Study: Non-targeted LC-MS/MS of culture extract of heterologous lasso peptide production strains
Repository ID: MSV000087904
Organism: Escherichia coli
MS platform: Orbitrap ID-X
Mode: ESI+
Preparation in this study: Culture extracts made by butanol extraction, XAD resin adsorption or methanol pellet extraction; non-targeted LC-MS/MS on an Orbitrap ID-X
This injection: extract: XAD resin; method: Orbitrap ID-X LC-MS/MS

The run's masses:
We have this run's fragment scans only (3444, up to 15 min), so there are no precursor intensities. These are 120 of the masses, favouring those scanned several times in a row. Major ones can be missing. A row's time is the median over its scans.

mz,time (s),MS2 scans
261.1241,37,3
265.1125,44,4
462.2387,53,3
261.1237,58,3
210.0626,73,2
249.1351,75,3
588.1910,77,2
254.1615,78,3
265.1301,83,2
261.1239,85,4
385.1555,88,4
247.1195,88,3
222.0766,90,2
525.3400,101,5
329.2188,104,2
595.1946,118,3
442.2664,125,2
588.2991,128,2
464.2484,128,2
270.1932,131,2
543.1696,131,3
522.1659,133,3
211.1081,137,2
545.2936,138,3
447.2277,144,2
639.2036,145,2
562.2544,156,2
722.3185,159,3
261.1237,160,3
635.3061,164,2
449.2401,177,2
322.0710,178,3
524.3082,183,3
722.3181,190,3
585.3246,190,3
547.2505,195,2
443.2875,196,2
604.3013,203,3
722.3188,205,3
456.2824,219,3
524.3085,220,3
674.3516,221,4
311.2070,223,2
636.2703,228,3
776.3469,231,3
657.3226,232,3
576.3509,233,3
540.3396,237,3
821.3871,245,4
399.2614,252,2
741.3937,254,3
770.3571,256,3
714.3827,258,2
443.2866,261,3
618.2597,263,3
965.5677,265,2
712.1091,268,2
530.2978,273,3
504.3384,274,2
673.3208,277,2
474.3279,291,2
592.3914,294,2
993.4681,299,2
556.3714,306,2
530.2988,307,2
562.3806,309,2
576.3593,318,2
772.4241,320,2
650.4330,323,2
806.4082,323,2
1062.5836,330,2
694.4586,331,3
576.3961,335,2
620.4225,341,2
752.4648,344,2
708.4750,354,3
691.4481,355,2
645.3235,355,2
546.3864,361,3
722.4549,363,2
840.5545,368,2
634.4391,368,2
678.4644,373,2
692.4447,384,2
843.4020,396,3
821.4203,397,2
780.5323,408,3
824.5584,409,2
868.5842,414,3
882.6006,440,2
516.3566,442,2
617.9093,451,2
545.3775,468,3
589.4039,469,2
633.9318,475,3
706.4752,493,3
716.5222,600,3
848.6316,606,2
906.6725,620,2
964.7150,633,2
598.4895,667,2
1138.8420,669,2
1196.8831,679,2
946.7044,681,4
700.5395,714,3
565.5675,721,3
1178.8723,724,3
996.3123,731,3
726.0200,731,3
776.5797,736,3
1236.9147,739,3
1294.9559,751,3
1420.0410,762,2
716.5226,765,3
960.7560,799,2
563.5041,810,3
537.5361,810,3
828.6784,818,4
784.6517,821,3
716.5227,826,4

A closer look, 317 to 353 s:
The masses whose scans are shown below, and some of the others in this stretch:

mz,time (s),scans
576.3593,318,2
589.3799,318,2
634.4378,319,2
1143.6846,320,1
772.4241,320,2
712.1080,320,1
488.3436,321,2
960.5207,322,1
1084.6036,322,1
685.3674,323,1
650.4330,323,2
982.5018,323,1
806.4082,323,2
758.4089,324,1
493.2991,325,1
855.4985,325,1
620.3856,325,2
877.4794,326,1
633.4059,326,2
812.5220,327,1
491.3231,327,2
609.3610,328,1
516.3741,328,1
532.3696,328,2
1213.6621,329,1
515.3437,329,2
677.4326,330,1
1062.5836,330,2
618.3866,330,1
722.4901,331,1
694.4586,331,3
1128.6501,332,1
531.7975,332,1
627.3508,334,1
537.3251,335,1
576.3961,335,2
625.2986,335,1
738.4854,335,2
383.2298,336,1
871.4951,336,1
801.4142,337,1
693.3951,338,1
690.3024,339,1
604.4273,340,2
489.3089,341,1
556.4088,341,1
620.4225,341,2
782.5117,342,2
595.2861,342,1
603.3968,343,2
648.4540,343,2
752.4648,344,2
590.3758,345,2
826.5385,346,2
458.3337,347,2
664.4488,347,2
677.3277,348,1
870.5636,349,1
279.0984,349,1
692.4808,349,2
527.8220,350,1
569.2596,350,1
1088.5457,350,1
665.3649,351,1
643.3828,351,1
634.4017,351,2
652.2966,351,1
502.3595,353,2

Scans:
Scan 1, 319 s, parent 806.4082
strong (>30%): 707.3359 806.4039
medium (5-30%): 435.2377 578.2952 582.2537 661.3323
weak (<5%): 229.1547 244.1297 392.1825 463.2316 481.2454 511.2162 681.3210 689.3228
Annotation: The ion is C41H56N7O10+. This scan alone may not settle the call.

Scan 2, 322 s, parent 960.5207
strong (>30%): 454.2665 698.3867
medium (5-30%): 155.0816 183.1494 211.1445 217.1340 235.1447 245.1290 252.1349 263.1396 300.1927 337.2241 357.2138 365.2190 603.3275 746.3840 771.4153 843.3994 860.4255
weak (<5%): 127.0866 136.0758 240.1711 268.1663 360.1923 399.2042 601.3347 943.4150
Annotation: Likely formula C49H69N9O11 ([M+H]+, ion C49H70N9O11+). (p = 0.92).
Peaks:
127.0866: C6H11N2O+
136.0758: C8H10NO+
155.0816: C7H11N2O2+
183.1494: C10H19N2O+
211.1445: C11H19N2O2+
217.1340: C13H17N2O+
235.1447: C13H19N2O2+
245.1290: C14H17N2O2+
252.1349: C12H18N3O3+
263.1396: C14H19N2O3+
268.1663: C13H22N3O3+
337.2241: C17H29N4O3+
843.3994: C43H55N8O10+
860.4255: C47H56N8O8+•

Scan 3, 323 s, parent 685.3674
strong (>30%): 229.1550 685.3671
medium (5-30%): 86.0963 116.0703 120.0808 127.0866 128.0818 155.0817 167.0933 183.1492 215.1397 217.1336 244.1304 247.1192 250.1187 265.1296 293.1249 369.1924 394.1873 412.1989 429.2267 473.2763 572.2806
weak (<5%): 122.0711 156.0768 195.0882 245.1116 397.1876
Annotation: Low-mass fragments fit 155.0817 C7H11N2O2+, 128.0818 C5H10N3O+, 127.0866 C6H11N2O+, 120.0808 C8H10N+, 116.0703 C5H10NO2+, 86.0963 C5H12N+. Commonly read as 86.0963 (leucine or isoleucine immonium), though other structures fit.

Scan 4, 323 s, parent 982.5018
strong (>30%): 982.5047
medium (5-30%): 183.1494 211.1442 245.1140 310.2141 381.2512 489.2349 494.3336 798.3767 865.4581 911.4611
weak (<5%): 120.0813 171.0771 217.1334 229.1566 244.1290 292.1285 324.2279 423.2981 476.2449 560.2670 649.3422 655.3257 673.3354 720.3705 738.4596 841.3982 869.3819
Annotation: Elutes with scan 2, and together they fit one molecule, C49H69N9O11, as [M+H]+ there and [M+Na]+ here. That would make the ion C49H69N9NaO11+.
Peaks:
120.0813: C8H10N+
183.1494: C10H19N2O+
211.1442: C11H19N2O2+
217.1334: C13H17N2O+
229.1566: C14H22NaO+
324.2279: C17H30N3O3+
869.3819: C42H54N8NaO11+
911.4611: C46H64N8NaO10+
982.5047: precursor

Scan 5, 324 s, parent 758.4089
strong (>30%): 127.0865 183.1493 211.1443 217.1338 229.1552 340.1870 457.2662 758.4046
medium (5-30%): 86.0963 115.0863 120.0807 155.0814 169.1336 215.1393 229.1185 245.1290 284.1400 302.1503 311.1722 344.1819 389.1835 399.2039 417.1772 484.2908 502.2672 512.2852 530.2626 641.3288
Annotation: Likely formula C37H55N7O10 ([M+H]+, ion C37H56N7O10+). (p = 0.91). Class: Polypeptides.
Peaks:
86.0963: C5H12N+
115.0863: C5H11N2O+
120.0807: C8H10N+
127.0865: C6H11N2O+
155.0814: C7H11N2O2+
169.1336: C9H17N2O+
183.1493: C10H19N2O+
211.1443: C11H19N2O2+
215.1393: C10H19N2O3+
217.1338: C13H17N2O+
229.1185: C10H17N2O4+
229.1552: C11H21N2O3+
245.1290: C14H17N2O2+
284.1400: C16H18N3O2+
302.1503: C16H20N3O3+
311.1722: C14H23N4O4+
457.2662: C21H37N4O7+
530.2626: C26H36N5O7+
641.3288: C32H45N6O8+
758.4046: precursor

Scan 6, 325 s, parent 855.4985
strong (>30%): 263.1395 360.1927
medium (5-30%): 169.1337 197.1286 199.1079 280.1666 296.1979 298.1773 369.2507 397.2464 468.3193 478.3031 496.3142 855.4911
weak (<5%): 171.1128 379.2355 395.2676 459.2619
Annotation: Tentatively CC(C)C(NC(=O)C(NC(=O)C1CCCN1C(=O)C(N)C(C)O)C(C)C)C(=O)NC(C(=O)N1CCCC1C(=O)N1CCCC1C(=O)NC(Cc1ccccc1)C(=O)O)C(C)C or a related isomer (C43H66N8O10, [M+H]+). (p = 0.64).
Peaks:
169.1337: C9H17N2O+
171.1128: C8H15N2O2+
197.1286: C10H17N2O2+
199.1079: C9H15N2O3+
263.1395: C14H19N2O3+
280.1666: C14H22N3O3+
296.1979: C15H26N3O3+
468.3193: C23H42N5O5+
496.3142: C24H42N5O6+
855.4911: precursor

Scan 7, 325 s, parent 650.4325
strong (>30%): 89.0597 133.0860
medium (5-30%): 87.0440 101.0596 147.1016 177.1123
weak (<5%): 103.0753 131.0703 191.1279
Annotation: Likely formula C29H60O14 ([M+NH4]+, ion C29H64NO14+). (p = 0.92).
Peaks:
87.0440: C4H7O2+
89.0597: C4H9O2+
101.0596: C5H9O2+
103.0753: C5H11O2+
131.0703: C6H11O3+
147.1016: C7H15O3+
177.1123: C8H17O4+

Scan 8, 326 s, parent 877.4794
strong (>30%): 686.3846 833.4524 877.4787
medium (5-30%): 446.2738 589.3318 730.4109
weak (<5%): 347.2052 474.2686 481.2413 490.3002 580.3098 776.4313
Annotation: Elutes with scan 6, and together they fit one molecule, C43H66N8O10, as [M+H]+ there and [M+Na]+ here. So this ion is probably C43H66N8NaO10+.
Possible structures for C43H66N8O10 [M+Na]+ (probability):
CC(C)C(NC(=O)C(NC(=O)C1CCCN1C(=O)C(N)C(C)O)C(C)C)C(=O)NC(C(=O)N1CCCC1C(=O)N1CCCC1C(=O)NC(Cc1ccccc1)C(=O)O)C(C)C: 48%
none of these: 52%

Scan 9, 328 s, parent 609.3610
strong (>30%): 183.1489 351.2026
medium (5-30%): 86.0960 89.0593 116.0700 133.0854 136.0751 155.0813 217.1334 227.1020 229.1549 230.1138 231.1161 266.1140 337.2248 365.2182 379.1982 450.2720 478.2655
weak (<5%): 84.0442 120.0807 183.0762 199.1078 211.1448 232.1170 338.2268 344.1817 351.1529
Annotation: Likely formula C29H48N6O8 ([M+H]+, ion C29H49N6O8+). (p = 0.80).
Peaks:
86.0960: C5H12N+
116.0700: C5H10NO2+
120.0807: C8H10N+
136.0751: C8H10NO+
155.0813: C7H11N2O2+
183.0762: C8H11N2O3+
183.1489: C10H19N2O+
199.1078: C9H15N2O3+
211.1448: C11H19N2O2+
217.1334: C13H17N2O+
227.1020: C10H15N2O4+
229.1549: C11H21N2O3+
230.1138: C9H16N3O4+
266.1140: C12H16N3O4+
344.1817: C15H26N3O6+
379.1982: C18H27N4O5+
450.2720: C22H36N5O5+
478.2655: C23H36N5O6+

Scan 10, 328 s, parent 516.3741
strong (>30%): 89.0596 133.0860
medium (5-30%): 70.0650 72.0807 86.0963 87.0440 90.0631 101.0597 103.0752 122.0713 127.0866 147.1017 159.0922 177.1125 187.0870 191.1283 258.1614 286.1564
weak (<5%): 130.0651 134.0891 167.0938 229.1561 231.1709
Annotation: Likely formula C24H50O10 ([M+NH4]+, ion C24H54NO10+). (p = 0.79).
Peaks:
87.0440: C4H7O2+
89.0596: C4H9O2+
101.0597: C5H9O2+
103.0752: C5H11O2+
147.1017: C7H15O3+
177.1125: C8H17O4+
191.1283: C9H19O4+
258.1614: C17H22O2+•

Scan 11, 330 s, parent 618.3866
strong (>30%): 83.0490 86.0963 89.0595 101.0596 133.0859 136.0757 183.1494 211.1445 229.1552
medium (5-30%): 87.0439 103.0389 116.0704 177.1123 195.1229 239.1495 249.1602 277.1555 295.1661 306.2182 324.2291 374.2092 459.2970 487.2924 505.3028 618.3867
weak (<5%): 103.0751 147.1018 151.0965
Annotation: Tentatively CCC(C)C(N)C(=O)N1CCCC1C(=O)NC(Cc1ccc(O)cc1)C(=O)NC(C(=O)NC(CC(C)C)C(=O)O)C(C)CC or a related isomer (C32H51N5O7, [M+H]+). (p = 0.51). Class: Polypeptides.
Peaks:
83.0490: C5H7O+
86.0963: C5H12N+
87.0439: C4H7O2+
101.0596: C5H9O2+
103.0389: C4H7O3+
103.0751: C5H11O2+
116.0704: C5H10NO2+
136.0757: C8H10NO+
147.1018: C7H15O3+
151.0965: C6H15O4+
183.1494: C10H19N2O+
195.1229: C8H19O5+
211.1445: C11H19N2O2+
229.1552: C11H21N2O3+
249.1602: C14H21N2O2+
277.1555: C15H21N2O3+
295.1661: C15H23N2O4+
306.2182: C17H28N3O2+
324.2291: C17H30N3O3+
459.2970: C25H39N4O4+
487.2924: C26H39N4O5+
505.3028: C26H41N4O6+
618.3867: precursor

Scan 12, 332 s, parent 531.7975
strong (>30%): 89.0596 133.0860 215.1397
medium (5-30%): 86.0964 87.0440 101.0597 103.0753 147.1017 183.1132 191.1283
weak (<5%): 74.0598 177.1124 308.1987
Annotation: Low-mass fragments fit 147.1017 C7H15O3+, 103.0753 C5H11O2+, 101.0597 C5H9O2+, 89.0596 C4H9O2+, 87.0440 C4H7O2+, 86.0964 C5H12N+. Commonly read as 89.0596 (polyethylene glycol unit), though other structures fit.

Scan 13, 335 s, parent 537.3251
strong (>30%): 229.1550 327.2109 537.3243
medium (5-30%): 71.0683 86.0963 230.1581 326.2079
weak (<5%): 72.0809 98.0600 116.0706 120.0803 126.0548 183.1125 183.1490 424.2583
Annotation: Low-mass fragments fit 120.0803 C8H10N+, 116.0706 C5H10NO2+, 98.0600 C5H8NO+, 86.0963 C5H12N+.

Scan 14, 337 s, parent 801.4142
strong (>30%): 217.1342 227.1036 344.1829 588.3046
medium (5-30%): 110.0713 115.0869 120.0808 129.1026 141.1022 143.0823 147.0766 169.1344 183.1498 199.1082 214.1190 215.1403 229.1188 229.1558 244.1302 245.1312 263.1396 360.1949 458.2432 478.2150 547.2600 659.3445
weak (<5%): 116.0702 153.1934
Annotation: Likely formula C38H56N8O11 ([M+H]+, ion C38H57N8O11+). (p = 0.84).
Peaks:
110.0713: C5H8N3+
115.0869: C5H11N2O+
116.0702: C5H10NO2+
120.0808: C8H10N+
129.1026: C6H13N2O+
141.1022: C7H13N2O+
143.0823: C6H11N2O2+
147.0766: C5H11N2O3+
169.1344: C9H17N2O+
183.1498: C10H19N2O+
199.1082: C9H15N2O3+
214.1190: C9H16N3O3+
217.1342: C13H17N2O+
229.1558: C11H21N2O3+
263.1396: C14H19N2O3+
458.2432: C28H32N3O3+
478.2150: C18H32N5O10+
Possible structures for C38H56N8O11 [M+H]+ (probability):
CC(N)C(=O)NC(C)C(=O)NC(C)C(=O)N1CCCC1C(=O)NC(Cc1ccccc1)C(=O)N1CCCC1C(=O)NC(CCC(=O)O)C(=O)NC(C(=O)O)C(C)C (in silico): 10%
none of these: 90%

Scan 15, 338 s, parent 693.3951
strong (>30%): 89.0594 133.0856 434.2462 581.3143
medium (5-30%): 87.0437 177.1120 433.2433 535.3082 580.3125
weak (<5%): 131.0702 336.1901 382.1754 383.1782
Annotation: Likely formula C35H54N6O7 ([M+Na]+, ion C35H54N6NaO7+). Another ion of the same compound would help confirm this. (p = 0.79).
Peaks:
87.0437: C4H7O2+
336.1901: C15H27N3NaO4+

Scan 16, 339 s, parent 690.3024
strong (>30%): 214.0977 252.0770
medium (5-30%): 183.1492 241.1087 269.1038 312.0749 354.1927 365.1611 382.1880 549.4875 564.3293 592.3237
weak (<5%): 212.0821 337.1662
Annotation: Losses from the precursor: H3PO4 to 592.3237. Tentative formulas, best first: C38H48N3O5S2+, score 0.16.

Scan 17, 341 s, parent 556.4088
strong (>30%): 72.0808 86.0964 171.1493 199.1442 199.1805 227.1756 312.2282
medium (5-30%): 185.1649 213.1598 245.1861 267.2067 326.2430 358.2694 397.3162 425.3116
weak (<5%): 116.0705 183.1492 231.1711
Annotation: Tentatively CCC(C)C(NC(=O)C(CC(C)C)NC(=O)C(NC(=O)C(N)C(C)C)C(C)C)C(=O)NC(CC(C)C)C(=O)O or a related isomer (C28H53N5O6, [M+H]+). (p = 0.51). Class: Carboxylic acids and derivatives.
Peaks:
72.0808: C4H10N+
86.0964: C5H12N+
116.0705: C5H10NO2+
171.1493: C9H19N2O+
185.1649: C10H21N2O+
199.1442: C10H19N2O2+
199.1805: C11H23N2O+
213.1598: C11H21N2O2+
227.1756: C12H23N2O2+
245.1861: C12H25N2O3+
267.2067: C15H27N2O2+
312.2282: C16H30N3O3+
326.2430: C17H32N3O3+
358.2694: C18H36N3O4+
397.3162: C21H41N4O3+
425.3116: C22H41N4O4+

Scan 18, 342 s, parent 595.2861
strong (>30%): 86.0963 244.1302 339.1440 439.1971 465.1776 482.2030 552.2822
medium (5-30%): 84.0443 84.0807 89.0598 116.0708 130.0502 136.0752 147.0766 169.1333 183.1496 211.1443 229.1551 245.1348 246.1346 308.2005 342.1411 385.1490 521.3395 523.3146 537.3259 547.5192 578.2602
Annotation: Likely formula C28H40N6O7 ([M+Na]+, ion C28H40N6NaO7+). Another ion of the same compound would help confirm this. (p = 0.85).
Peaks:
84.0443: C4H6NO+
84.0807: C5H10N+
86.0963: C5H12N+
116.0708: C5H10NO2+
130.0502: C5H8NO3+
136.0752: C8H10NO+
147.0766: C5H11N2O3+
169.1333: C9H17N2O+
183.1496: C10H19N2O+
211.1443: C11H19N2O2+
229.1551: C11H21N2O3+
308.2005: C21H26NO+
578.2602: C28H37N5NaO7+

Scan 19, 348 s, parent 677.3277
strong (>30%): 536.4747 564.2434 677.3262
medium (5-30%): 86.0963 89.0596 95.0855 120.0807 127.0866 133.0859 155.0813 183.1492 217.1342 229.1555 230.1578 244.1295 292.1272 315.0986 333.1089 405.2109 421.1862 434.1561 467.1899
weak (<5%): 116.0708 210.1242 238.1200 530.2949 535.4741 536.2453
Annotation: Low-mass fragments fit 127.0866 C6H11N2O+, 120.0807 C8H10N+, 116.0708 C5H10NO2+, 95.0855 C7H11+, 89.0596 C4H9O2+, 86.0963 C5H12N+.

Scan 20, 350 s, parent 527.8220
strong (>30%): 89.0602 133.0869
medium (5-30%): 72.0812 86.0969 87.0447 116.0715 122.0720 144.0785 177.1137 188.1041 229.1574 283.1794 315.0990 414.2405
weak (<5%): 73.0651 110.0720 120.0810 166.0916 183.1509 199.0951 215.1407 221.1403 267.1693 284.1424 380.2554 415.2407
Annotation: Low-mass fragments fit 89.0602 C4H9O2+, 87.0447 C4H7O2+, 86.0969 C5H12N+, 72.0812 C4H10N+. Commonly read as 89.0602 (polyethylene glycol unit), 86.0969 (leucine or isoleucine immonium), though other structures fit.

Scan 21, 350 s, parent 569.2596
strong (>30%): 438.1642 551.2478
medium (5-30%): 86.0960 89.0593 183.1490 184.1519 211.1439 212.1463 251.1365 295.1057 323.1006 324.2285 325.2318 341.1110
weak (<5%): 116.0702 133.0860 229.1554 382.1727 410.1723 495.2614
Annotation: Losses from the precursor: H2O to 551.2478. Low-mass fragments fit 89.0593 C4H9O2+, 86.0960 C5H12N+. Commonly read as 86.0960 (leucine or isoleucine immonium), though other structures fit.

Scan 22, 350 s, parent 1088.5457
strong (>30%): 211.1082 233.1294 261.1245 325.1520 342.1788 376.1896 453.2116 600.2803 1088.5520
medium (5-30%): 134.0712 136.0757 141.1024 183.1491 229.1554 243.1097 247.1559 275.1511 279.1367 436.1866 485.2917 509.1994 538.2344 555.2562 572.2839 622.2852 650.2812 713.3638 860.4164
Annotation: Tentative composition C53H74N11O14+. (p = 0.51).
Peaks:
134.0712: C7H8N3+
136.0757: C8H10NO+
141.1024: C7H13N2O+
183.1491: C10H19N2O+
211.1082: C10H15N2O3+
229.1554: C11H21N2O3+
233.1294: C13H17N2O2+
247.1559: C13H19N4O+
261.1245: C14H17N2O3+
275.1511: C14H19N4O2+
1088.5520: precursor

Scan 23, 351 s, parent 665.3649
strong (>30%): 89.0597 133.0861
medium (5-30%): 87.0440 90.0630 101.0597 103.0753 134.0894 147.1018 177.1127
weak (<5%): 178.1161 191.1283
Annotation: Tentatively CCC(C)C(NC(=O)C1CCCN1C(=O)C(Cc1ccccc1)NC(=O)C1CCCN1C(=O)CN)C(=O)NC(CC(C)C)C(=O)O or a related isomer (C33H50N6O7, [M+Na]+). Another ion of the same compound would help confirm this. (p = 0.51).
Peaks:
87.0440: C4H7O2+
101.0597: C5H9O2+
103.0753: C5H11O2+
147.1018: C7H15O3+

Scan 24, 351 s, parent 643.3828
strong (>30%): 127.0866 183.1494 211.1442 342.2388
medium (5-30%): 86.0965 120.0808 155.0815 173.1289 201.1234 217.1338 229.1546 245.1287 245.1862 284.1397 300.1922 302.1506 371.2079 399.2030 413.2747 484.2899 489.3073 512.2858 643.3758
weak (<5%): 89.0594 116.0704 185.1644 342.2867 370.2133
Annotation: Appears at about the same time as scan 23, and the two masses fit one molecule, C33H50N6O7, as [M+Na]+ there and [M+H]+ here. Tentatively CCC(C)C(NC(=O)C1CCCN1C(=O)C(Cc1ccccc1)NC(=O)C1CCCN1C(=O)CN)C(=O)NC(CC(C)C)C(=O)O or a related isomer (C33H50N6O7, [M+H]+). (p = 0.51). Class: Polypeptides.
Peaks:
86.0965: C5H12N+
116.0704: C5H10NO2+
120.0808: C8H10N+
127.0866: C6H11N2O+
155.0815: C7H11N2O2+
173.1289: C8H17N2O2+
183.1494: C10H19N2O+
185.1644: C10H21N2O+
201.1234: C9H17N2O3+
211.1442: C11H19N2O2+
217.1338: C13H17N2O+
229.1546: C11H21N2O3+
245.1287: C14H17N2O2+
245.1862: C12H25N2O3+
284.1397: C16H18N3O2+
300.1922: C14H26N3O4+
302.1506: C16H20N3O3+
342.2388: C17H32N3O4+
342.2867: C17H36N5O2+
370.2133: C21H28N3O3+
399.2030: C21H27N4O4+
413.2747: C20H37N4O5+
489.3073: C26H41N4O5+
512.2858: C27H38N5O5+
643.3758: precursor
Possible structures for C33H50N6O7 [M+H]+ (probability):
CCC(C)C(NC(=O)C1CCCN1C(=O)C(Cc1ccccc1)NC(=O)C1CCCN1C(=O)CN)C(=O)NC(CC(C)C)C(=O)O: 17%
CCC(C)C(NC(=O)C(NC(=O)C1CCCN1C(=O)C(Cc1ccccc1)NC(=O)C1CCCN1C(=O)CN)C(C)CC)C(=O)O: 10%
CC(C)CC(NC(=O)C(CC(C)C)NC(=O)C1CCCN1C(=O)C(Cc1ccccc1)NC(=O)C1CCCN1C(=O)CN)C(=O)O (in silico): 3%
none of these: 70%

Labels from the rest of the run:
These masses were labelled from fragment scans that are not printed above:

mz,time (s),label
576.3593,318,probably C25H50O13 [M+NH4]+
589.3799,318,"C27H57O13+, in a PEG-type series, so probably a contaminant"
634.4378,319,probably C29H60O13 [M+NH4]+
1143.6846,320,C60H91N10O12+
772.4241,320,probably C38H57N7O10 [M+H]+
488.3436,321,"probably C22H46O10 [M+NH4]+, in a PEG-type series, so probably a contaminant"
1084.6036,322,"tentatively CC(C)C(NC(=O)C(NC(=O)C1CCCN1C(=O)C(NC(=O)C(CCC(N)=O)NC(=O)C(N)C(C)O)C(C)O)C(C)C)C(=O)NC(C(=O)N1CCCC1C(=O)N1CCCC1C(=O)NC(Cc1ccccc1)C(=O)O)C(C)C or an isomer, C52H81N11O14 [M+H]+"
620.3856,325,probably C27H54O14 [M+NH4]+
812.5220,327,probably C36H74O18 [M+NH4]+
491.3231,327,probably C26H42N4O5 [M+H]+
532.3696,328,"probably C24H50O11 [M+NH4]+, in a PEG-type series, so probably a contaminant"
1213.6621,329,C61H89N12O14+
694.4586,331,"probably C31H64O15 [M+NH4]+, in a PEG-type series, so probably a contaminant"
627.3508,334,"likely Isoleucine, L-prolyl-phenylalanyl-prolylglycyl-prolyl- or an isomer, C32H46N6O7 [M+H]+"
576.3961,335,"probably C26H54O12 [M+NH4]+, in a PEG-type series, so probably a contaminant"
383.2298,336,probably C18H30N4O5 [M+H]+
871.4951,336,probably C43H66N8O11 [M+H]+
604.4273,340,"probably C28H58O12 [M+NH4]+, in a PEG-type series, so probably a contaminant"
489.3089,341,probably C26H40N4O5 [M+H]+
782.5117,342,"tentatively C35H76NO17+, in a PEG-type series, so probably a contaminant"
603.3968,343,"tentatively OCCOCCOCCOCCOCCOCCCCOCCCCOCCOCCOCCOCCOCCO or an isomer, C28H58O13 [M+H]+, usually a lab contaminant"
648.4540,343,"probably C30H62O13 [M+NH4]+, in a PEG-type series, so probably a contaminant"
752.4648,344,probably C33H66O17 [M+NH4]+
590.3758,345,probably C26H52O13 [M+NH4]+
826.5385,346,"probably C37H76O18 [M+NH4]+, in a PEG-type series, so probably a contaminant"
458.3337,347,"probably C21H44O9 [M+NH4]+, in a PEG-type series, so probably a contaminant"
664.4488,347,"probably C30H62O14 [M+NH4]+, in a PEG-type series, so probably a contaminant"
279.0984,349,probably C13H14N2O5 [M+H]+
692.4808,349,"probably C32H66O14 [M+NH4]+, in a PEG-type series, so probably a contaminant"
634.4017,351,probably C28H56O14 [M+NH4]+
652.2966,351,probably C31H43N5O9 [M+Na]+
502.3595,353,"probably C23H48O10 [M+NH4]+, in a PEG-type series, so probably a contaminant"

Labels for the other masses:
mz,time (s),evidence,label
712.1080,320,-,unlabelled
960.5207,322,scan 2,probably C49H69N9O11 [M+H]+
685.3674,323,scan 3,unlabelled
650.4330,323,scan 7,"probably C29H60O14 [M+NH4]+, in a PEG-type series, so probably a contaminant"
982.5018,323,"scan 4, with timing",probably [M+Na]+ of the molecule that gives 960.5207 (C49H69N9O11)
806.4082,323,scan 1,probably C41H56N7O10+
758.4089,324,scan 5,probably C37H55N7O10 [M+H]+
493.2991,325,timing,"probably [M+Na]+ of the molecule that gives 488.3436 (C22H46O10), in a PEG-type series, so probably a contaminant"
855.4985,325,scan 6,"tentatively CC(C)C(NC(=O)C(NC(=O)C1CCCN1C(=O)C(N)C(C)O)C(C)C)C(=O)NC(C(=O)N1CCCC1C(=O)N1CCCC1C(=O)NC(Cc1ccccc1)C(=O)O)C(C)C or an isomer, C43H66N8O10 [M+H]+"
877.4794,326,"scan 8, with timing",probably [M+Na]+ of the molecule that gives 855.4985 (C43H66N8O10)
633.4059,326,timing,"probably [M+H]+ of the molecule that gives 650.4330 (C29H60O14), in a PEG-type series, so probably a contaminant"
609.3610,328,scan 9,probably C29H48N6O8 [M+H]+
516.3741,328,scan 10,"probably C24H50O10 [M+NH4]+, in a PEG-type series, so probably a contaminant"
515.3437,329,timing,"probably [M+H]+ of the molecule that gives 532.3696 (C24H50O11), in a PEG-type series, so probably a contaminant"
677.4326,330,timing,"probably [M+H]+ of the molecule that gives 694.4586 (C31H64O15), in a PEG-type series, so probably a contaminant"
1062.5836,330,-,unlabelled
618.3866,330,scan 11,"tentatively CCC(C)C(N)C(=O)N1CCCC1C(=O)NC(Cc1ccc(O)cc1)C(=O)NC(C(=O)NC(CC(C)C)C(=O)O)C(C)CC or an isomer, C32H51N5O7 [M+H]+"
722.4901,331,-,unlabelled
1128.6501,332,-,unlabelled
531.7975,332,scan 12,unlabelled
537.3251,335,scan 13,unlabelled
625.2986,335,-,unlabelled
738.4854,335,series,"likely an ethoxylated polymer, in a series 44.026 Da apart in neutral mass"
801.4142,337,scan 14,probably C38H56N8O11 [M+H]+
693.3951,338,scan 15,probably C35H54N6O7 [M+Na]+
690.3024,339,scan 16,unlabelled
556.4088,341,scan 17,"tentatively CCC(C)C(NC(=O)C(CC(C)C)NC(=O)C(NC(=O)C(N)C(C)C)C(C)C)C(=O)NC(CC(C)C)C(=O)O or an isomer, C28H53N5O6 [M+H]+"
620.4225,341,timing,"probably [M+NH4]+ of the molecule that gives 603.3968 (tentatively OCCOCCOCCOCCOCCOCCCCOCCCCOCCOCCOCCOCCOCCO or an isomer), usually a lab contaminant"
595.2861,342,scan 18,probably C28H40N6O7 [M+Na]+
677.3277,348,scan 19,unlabelled
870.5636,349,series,"likely an ethoxylated polymer, in a series 44.026 Da apart in neutral mass"
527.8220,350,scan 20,unlabelled
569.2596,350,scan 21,unlabelled
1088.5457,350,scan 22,tentatively C53H74N11O14+
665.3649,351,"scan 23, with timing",probably [M+Na]+ of the molecule that gives 643.3828 (C33H50N6O7)
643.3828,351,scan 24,"tentatively CCC(C)C(NC(=O)C1CCCN1C(=O)C(Cc1ccccc1)NC(=O)C1CCCN1C(=O)CN)C(=O)NC(CC(C)C)C(=O)O or an isomer, C33H50N6O7 [M+H]+"

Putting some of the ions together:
- At 321 s, 2 masses probably come from one molecule, C22H46O10, in a PEG-type series, so probably a contaminant: 488.3436 [M+NH4]+ and 493.2991 [M+Na]+.
- At 322 s, 2 masses probably come from one molecule, C49H69N9O11: 960.5207 [M+H]+ and 982.5018 [M+Na]+.
- At 323 s, 2 masses probably come from one molecule, C29H60O14, in a PEG-type series, so probably a contaminant: 650.4330 [M+NH4]+ and 633.4059 [M+H]+.
- At 325 s, 2 masses probably come from one molecule, tentatively CC(C)C(NC(=O)C(NC(=O)C1CCCN1C(=O)C(N)C(C)O)C(C)C)C(=O)NC(C(=O)N1CCCC1C(=O)N1CCCC1C(=O)NC(Cc1ccccc1)C(=O)O)C(C)C or an isomer (C43H66N8O10): 855.4985 [M+H]+ and 877.4794 [M+Na]+.
- At 328 s, 2 masses probably come from one molecule, C24H50O11, in a PEG-type series, so probably a contaminant: 532.3696 [M+NH4]+ and 515.3437 [M+H]+.
- At 331 s, 2 masses probably come from one molecule, C31H64O15, in a PEG-type series, so probably a contaminant: 694.4586 [M+NH4]+ and 677.4326 [M+H]+.
- At 343 s, 2 masses probably come from one molecule, tentatively OCCOCCOCCOCCOCCOCCCCOCCCCOCCOCCOCCOCCOCCO or an isomer (C28H58O13), usually a lab contaminant: 603.3968 [M+H]+ and 620.4225 [M+NH4]+.
- At 351 s, 2 masses probably come from one molecule, tentatively CCC(C)C(NC(=O)C1CCCN1C(=O)C(Cc1ccccc1)NC(=O)C1CCCN1C(=O)CN)C(=O)NC(CC(C)C)C(=O)O or an isomer (C33H50N6O7): 643.3828 [M+H]+ and 665.3649 [M+Na]+.